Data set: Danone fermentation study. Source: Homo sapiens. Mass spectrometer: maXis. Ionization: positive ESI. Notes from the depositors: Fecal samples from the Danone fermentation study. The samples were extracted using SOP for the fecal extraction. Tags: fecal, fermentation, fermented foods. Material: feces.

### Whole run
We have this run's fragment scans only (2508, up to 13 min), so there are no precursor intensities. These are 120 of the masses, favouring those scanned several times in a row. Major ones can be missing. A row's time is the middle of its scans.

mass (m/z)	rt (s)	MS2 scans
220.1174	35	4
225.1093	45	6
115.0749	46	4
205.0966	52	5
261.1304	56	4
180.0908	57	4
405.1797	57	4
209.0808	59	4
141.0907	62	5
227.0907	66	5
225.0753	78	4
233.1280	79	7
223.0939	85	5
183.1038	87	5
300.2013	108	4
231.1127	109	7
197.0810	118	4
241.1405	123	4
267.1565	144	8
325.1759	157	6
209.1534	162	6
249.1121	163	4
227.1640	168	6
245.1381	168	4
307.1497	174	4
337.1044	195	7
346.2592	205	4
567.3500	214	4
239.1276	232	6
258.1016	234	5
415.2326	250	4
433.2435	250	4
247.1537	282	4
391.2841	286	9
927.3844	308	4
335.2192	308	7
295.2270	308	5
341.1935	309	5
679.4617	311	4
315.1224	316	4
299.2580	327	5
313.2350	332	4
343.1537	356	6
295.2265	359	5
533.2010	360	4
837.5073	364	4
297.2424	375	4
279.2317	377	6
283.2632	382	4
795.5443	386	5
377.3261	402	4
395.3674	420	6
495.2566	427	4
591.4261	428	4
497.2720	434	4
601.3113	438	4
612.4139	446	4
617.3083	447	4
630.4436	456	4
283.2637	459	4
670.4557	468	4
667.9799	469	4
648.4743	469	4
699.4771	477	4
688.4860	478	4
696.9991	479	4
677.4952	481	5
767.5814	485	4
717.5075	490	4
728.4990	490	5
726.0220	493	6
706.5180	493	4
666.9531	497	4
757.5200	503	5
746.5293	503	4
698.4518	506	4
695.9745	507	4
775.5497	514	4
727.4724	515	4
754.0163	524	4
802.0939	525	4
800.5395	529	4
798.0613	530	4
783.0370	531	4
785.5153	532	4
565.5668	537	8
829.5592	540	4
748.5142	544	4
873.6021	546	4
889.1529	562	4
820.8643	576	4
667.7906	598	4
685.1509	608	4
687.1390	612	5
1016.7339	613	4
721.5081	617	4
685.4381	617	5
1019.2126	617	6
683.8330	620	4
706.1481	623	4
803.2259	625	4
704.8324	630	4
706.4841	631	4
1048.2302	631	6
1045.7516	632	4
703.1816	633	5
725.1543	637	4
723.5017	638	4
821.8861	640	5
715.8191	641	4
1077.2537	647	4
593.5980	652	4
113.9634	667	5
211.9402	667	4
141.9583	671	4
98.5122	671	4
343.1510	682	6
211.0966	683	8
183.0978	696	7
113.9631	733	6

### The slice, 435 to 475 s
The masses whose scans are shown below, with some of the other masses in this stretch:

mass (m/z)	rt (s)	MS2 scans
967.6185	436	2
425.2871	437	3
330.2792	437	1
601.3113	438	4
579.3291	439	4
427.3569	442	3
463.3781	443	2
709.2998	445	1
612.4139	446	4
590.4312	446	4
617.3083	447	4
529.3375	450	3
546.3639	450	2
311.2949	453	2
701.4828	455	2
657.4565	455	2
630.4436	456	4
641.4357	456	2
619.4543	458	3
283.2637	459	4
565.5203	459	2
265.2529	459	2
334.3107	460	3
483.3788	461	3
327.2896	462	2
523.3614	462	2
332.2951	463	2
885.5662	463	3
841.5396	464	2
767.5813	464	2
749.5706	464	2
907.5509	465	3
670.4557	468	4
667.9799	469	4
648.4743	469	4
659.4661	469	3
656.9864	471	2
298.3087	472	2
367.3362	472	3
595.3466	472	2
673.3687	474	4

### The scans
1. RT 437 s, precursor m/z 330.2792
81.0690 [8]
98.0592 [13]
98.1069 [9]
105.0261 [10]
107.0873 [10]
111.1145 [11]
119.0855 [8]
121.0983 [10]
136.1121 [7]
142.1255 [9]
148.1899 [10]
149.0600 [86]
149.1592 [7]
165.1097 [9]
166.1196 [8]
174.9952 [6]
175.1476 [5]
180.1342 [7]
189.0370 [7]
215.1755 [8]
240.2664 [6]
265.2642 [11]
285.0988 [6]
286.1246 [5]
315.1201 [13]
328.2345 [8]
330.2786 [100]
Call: Fragments with one fitting formula: 136.1121 C9H14N+, 119.0855 C9H11+.

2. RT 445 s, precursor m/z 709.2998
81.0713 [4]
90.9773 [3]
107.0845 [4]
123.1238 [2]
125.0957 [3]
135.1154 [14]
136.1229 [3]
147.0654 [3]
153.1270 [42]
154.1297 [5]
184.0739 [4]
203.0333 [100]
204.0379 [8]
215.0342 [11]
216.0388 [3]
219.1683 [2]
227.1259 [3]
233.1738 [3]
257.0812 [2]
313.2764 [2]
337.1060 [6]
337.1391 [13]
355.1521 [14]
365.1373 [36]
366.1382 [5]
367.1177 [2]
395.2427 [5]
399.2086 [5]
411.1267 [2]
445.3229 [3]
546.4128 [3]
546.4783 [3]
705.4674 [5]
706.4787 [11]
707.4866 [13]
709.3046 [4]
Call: The ion is C42H45O10+. Confidence 0.97.
Fragment ions: 107.0845: C8H11+; 153.1270: C10H17O+; 203.0333: C11H7O4+; 215.0342: C12H7O4+; 337.1060: C20H17O5+; 355.1521: C21H23O5+; 365.1373: C22H21O5+; 395.2427: C22H35O6+; 399.2086: C31H27+; 709.3046: C42H45O10+ (precursor)
Ranked candidates: Epoxybergamottin, CC(=CCOc1c2ccoc2cc2oc(=O)ccc12)CCC1OC1(C)C as [2M+H]+ (25%); Lansiumarin C, C=C(C)C(O)CCC(C)=CCOc1c2occc2cc2ccc(=O)oc12 as [2M+H]+ (13%); C=C(C)C(CCC(C)=CCOc1c2ccoc2cc2oc(=O)ccc12)OC(C)(C)C(O)CCC(C)=CCOc1c2ccoc2cc2oc(=O)ccc12 as [M+H]+ (10%); CC(=CCOc1c2c(cc3occc13)OC1(C=C2)OC(CCC(C)=CCOc2c3ccoc3cc3oc(=O)ccc23)C(C)(C)O1)CCC1OC1(C)C as [M+H]+ (6%); CC(=CCOc1c2occc2cc2ccc(=O)oc12)CCC1OC1(C)C as [2M+H]+ (6%); something else (40%)

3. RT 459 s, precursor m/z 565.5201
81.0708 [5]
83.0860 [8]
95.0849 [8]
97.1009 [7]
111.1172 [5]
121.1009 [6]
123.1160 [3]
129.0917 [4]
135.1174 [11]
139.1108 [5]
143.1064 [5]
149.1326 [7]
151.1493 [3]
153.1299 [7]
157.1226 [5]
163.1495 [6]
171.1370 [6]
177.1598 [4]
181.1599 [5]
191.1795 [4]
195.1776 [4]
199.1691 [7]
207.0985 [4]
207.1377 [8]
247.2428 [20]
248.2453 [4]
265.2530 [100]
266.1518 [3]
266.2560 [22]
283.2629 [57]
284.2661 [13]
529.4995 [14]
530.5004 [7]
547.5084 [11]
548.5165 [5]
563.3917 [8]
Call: The ion is C36H69O4+. Confidence 1.00. Class: Fatty Acyls.
Fragment ions: 83.0860: C6H11+; 95.0849: C7H11+; 97.1009: C7H13+; 111.1172: C8H15+; 121.1009: C9H13+; 135.1174: C10H15+; 139.1108: C9H15O+; 143.1064: C8H15O2+; 149.1326: C11H17+; 157.1226: C9H17O2+; 171.1370: C10H19O2+; 191.1795: C14H23+; 199.1691: C12H23O2+; 207.1377: C13H19O2+; 265.2530: C18H33O+; 283.2629: C18H35O2+; 547.5084: C36H67O3+ loss of H2O

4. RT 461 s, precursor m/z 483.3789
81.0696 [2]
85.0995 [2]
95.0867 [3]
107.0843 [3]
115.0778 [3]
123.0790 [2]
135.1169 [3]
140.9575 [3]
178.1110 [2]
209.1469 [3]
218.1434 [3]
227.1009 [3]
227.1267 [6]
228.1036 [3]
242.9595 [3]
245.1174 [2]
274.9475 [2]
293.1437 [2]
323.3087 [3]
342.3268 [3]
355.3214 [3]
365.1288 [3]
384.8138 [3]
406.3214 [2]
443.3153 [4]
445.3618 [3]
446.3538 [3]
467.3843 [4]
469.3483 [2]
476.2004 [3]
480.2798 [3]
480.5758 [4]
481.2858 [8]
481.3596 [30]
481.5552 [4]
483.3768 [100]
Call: Fragments with one fitting formula: 135.1169 C10H15+, 81.0696 C6H9+.

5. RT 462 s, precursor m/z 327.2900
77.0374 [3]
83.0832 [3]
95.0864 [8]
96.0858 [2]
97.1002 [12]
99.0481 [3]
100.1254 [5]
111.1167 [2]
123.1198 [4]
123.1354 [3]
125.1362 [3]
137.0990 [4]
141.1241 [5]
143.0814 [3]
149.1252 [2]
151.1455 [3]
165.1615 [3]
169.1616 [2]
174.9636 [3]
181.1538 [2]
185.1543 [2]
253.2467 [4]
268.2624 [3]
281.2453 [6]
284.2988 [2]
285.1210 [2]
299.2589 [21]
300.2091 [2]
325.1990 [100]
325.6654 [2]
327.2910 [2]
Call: Ion formula probably C20H39O3+. This scan alone may not settle the call. Much of the strong signal is not assigned to this ion.

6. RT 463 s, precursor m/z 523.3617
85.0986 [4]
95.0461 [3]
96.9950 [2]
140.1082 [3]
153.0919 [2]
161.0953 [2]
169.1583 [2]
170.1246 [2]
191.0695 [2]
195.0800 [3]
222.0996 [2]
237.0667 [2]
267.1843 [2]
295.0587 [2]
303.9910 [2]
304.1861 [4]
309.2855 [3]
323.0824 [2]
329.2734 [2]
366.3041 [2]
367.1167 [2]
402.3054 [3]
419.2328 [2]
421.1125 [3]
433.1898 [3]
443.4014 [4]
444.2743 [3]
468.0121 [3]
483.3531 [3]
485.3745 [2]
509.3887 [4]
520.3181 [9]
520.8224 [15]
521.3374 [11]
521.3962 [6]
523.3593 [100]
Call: Ion formula probably C30H51O7+. This scan alone may not settle the call.

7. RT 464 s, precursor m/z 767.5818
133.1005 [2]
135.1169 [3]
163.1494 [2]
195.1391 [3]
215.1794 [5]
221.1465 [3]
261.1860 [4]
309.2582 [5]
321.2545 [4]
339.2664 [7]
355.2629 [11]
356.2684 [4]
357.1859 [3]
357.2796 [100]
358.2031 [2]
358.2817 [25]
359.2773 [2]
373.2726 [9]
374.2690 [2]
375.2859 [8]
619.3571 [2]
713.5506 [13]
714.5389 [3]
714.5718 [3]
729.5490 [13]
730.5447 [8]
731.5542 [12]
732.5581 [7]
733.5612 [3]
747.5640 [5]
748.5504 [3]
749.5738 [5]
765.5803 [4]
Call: Ion C48H79O7+, likely [M+H]+ of C48H78O7; structure open. Confidence 0.82. Class: Steroids and steroid derivatives.
Fragment ions: 215.1794: C16H23+; 309.2582: C23H33+; 339.2664: C24H35O+; 355.2629: C24H35O2+; 357.2796: C24H37O2+; 373.2726: C24H37O3+; 713.5506: C48H73O4+ loss of 3 H2O
Ranked candidates for C48H78O7 [M+H]+: CC(CCC(=O)OC1CCC2(C)C(CCC3C2CC(O)C2(C)C(C(C)CCC(=O)O)CCC32)C1)C1CCC2C3CCC4CC(O)CCC4(C)C3CC(O)C12C (18%); CC(CCC(=O)OC1CCC2(C)C(C1)CC(O)C1C2CCC2(C)C(C(C)CCC(=O)O)CCC12)C1CCC2C3C(O)CC4CC(O)CCC4(C)C3CCC12C (4%); something else (78%)

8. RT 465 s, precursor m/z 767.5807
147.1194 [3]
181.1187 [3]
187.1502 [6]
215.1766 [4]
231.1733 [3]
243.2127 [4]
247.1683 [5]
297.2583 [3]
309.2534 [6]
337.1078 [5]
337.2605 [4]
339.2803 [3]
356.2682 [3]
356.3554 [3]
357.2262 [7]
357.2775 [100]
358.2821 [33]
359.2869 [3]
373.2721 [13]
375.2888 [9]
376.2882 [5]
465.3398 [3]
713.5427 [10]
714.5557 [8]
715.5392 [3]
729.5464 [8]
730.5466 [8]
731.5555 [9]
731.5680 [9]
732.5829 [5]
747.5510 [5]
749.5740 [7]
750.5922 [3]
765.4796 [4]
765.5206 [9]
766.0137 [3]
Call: Ion C48H79O7+, likely [M+H]+ of C48H78O7; structure open. Confidence 0.83. Class: Steroids and steroid derivatives. This scan alone may not settle the call.
Fragment ions: 247.1683: C16H23O2+; 337.1078: C20H17O5+; 357.2262: C19H33O6+; 357.2775: C24H37O2+; 373.2721: C24H37O3+; 375.2888: C24H39O3+

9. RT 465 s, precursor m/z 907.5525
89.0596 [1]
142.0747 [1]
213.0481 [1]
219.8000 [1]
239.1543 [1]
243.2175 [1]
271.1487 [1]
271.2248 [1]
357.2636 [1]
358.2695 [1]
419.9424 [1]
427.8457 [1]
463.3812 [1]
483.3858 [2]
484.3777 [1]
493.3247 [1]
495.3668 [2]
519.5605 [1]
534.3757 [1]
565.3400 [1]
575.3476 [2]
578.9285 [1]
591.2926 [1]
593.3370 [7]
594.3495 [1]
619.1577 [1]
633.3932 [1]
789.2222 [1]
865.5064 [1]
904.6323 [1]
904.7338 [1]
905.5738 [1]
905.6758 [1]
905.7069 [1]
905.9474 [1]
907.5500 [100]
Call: Losses from the precursor: C3H6 to 865.5064. Fragments with one fitting formula: 89.0596 C4H9O2+.

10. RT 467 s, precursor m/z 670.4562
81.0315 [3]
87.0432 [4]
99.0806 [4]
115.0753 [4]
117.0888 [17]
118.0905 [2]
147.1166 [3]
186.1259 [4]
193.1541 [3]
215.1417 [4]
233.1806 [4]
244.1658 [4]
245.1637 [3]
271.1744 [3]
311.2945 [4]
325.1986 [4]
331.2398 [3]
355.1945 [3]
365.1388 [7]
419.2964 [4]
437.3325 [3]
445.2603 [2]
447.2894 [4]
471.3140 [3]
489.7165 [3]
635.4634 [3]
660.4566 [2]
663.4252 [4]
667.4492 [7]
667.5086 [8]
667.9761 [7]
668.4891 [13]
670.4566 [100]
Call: Fragments with one fitting formula: 147.1166 C11H15+, 115.0753 C6H11O2+, 99.0806 C6H11O+.

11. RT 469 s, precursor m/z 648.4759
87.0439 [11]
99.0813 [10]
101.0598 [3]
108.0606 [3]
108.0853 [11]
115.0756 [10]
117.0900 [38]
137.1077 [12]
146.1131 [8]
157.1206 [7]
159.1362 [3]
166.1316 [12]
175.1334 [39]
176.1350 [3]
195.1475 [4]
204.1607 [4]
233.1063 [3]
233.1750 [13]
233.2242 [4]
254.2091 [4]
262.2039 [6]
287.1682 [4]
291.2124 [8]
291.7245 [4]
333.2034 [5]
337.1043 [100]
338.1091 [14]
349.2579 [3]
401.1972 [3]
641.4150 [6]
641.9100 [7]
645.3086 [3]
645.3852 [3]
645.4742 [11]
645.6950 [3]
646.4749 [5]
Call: Fragments with one fitting formula: 137.1077 C8H13N2+, 115.0756 C6H11O2+, 87.0439 C4H7O2+.

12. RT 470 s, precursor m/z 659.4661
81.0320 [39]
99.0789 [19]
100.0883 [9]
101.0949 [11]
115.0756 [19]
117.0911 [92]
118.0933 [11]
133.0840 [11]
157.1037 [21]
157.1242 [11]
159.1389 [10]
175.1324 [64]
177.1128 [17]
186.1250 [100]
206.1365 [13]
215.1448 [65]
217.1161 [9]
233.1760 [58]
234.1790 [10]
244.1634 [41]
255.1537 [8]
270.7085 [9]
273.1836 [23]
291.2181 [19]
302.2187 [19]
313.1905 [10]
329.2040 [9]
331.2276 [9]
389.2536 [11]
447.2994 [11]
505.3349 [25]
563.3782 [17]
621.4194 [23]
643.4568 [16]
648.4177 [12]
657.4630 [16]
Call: Fragments with one fitting formula: 117.0911 C6H13O2+, 115.0756 C6H11O2+.

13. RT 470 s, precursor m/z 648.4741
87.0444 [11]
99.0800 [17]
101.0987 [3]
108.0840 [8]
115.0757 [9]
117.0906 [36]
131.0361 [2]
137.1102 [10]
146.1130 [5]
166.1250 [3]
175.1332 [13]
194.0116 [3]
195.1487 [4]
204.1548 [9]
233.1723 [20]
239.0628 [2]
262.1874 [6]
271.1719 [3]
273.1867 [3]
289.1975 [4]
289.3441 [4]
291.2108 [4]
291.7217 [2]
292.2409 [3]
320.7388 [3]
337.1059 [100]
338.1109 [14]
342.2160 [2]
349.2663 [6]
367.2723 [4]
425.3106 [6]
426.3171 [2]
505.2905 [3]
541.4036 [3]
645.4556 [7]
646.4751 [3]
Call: Fragments with one fitting formula: 117.0906 C6H13O2+, 115.0757 C6H11O2+, 99.0800 C6H11O+, 87.0444 C4H7O2+.

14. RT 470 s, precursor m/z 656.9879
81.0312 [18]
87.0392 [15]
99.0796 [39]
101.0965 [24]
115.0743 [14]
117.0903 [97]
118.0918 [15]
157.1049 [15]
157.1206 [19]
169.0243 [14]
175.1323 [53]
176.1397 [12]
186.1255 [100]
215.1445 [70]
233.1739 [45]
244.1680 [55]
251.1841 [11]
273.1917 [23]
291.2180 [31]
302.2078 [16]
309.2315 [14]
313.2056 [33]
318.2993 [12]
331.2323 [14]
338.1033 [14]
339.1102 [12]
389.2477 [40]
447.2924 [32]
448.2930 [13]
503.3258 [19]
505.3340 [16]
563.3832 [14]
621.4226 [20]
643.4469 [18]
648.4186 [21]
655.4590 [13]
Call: Fragments with one fitting formula: 169.0243 C6H5N2O4+, 101.0965 C6H13O+.

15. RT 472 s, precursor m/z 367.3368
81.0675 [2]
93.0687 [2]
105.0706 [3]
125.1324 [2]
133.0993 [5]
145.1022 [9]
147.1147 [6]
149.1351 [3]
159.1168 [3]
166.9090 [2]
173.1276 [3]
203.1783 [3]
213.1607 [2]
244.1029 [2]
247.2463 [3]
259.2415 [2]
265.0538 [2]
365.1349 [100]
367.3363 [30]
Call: The ion is C27H43+. This scan alone may not settle the call. Much of the strong signal is not assigned to this ion.

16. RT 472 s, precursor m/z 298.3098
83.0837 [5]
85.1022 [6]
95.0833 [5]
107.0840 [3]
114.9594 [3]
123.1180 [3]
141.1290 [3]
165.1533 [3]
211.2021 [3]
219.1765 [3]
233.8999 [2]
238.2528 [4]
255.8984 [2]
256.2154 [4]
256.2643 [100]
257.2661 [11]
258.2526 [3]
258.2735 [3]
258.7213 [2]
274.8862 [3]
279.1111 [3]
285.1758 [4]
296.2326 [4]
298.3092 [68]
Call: The ion is C19H40NO+. This scan alone may not settle the call.

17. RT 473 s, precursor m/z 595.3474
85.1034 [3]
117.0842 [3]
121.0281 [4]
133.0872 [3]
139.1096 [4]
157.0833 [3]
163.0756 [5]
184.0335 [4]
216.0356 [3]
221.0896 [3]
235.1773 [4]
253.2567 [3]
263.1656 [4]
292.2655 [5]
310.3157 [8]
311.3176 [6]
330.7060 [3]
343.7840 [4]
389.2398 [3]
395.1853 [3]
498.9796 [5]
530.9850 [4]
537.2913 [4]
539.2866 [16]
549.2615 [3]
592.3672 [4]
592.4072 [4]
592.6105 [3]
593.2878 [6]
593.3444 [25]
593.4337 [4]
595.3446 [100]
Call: Ion formula probably C30H52NaO10+. Another ion of the same compound would help confirm this.

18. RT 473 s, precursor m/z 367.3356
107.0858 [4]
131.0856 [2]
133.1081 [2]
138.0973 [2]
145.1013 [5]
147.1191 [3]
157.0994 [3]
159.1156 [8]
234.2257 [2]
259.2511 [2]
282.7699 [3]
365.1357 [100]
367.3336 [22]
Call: The ion is C27H43+. This scan alone may not settle the call. Much of the strong signal is not assigned to this ion.

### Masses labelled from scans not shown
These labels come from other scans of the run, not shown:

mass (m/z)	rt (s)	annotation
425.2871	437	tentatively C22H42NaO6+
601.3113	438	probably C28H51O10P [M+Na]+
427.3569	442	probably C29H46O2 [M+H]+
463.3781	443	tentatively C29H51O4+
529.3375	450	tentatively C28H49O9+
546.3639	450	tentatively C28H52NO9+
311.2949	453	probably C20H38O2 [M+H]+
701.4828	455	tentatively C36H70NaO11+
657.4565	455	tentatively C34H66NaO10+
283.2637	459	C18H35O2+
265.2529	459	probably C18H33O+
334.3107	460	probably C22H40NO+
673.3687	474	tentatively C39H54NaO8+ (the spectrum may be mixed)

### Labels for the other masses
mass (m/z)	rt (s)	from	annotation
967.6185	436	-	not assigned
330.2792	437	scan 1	not assigned
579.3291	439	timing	probably [M+H]+ of the molecule that gives 601.3113 (C28H51O10P)
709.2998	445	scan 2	C42H45O10+
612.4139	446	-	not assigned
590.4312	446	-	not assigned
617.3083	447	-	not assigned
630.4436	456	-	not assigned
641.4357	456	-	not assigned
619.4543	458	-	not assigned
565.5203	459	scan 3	C36H69O4+
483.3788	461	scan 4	not assigned
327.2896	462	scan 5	tentatively C20H39O3+ (the spectrum may be mixed)
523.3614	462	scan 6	tentatively C30H51O7+
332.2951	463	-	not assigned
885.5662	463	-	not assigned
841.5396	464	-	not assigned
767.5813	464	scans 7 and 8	probably C48H78O7 [M+H]+
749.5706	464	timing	probably [M+H-H2O]+ of the molecule that gives 767.5813 (C48H78O7)
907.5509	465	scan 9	not assigned
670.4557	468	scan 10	not assigned
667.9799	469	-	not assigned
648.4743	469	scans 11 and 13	not assigned
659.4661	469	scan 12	not assigned
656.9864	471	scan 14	not assigned
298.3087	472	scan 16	probably C19H40NO+
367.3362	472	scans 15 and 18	probably C27H43+ (the spectrum may be mixed)
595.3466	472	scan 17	tentatively C30H52NaO10+

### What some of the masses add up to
- At 438 s, 2 masses probably come from one molecule, C28H51O10P: 601.3113 [M+Na]+ and 579.3291 [M+H]+.
- At 464 s, 2 masses probably come from one molecule, C48H78O7: 767.5813 [M+H]+ and 749.5706 [M+H-H2O]+.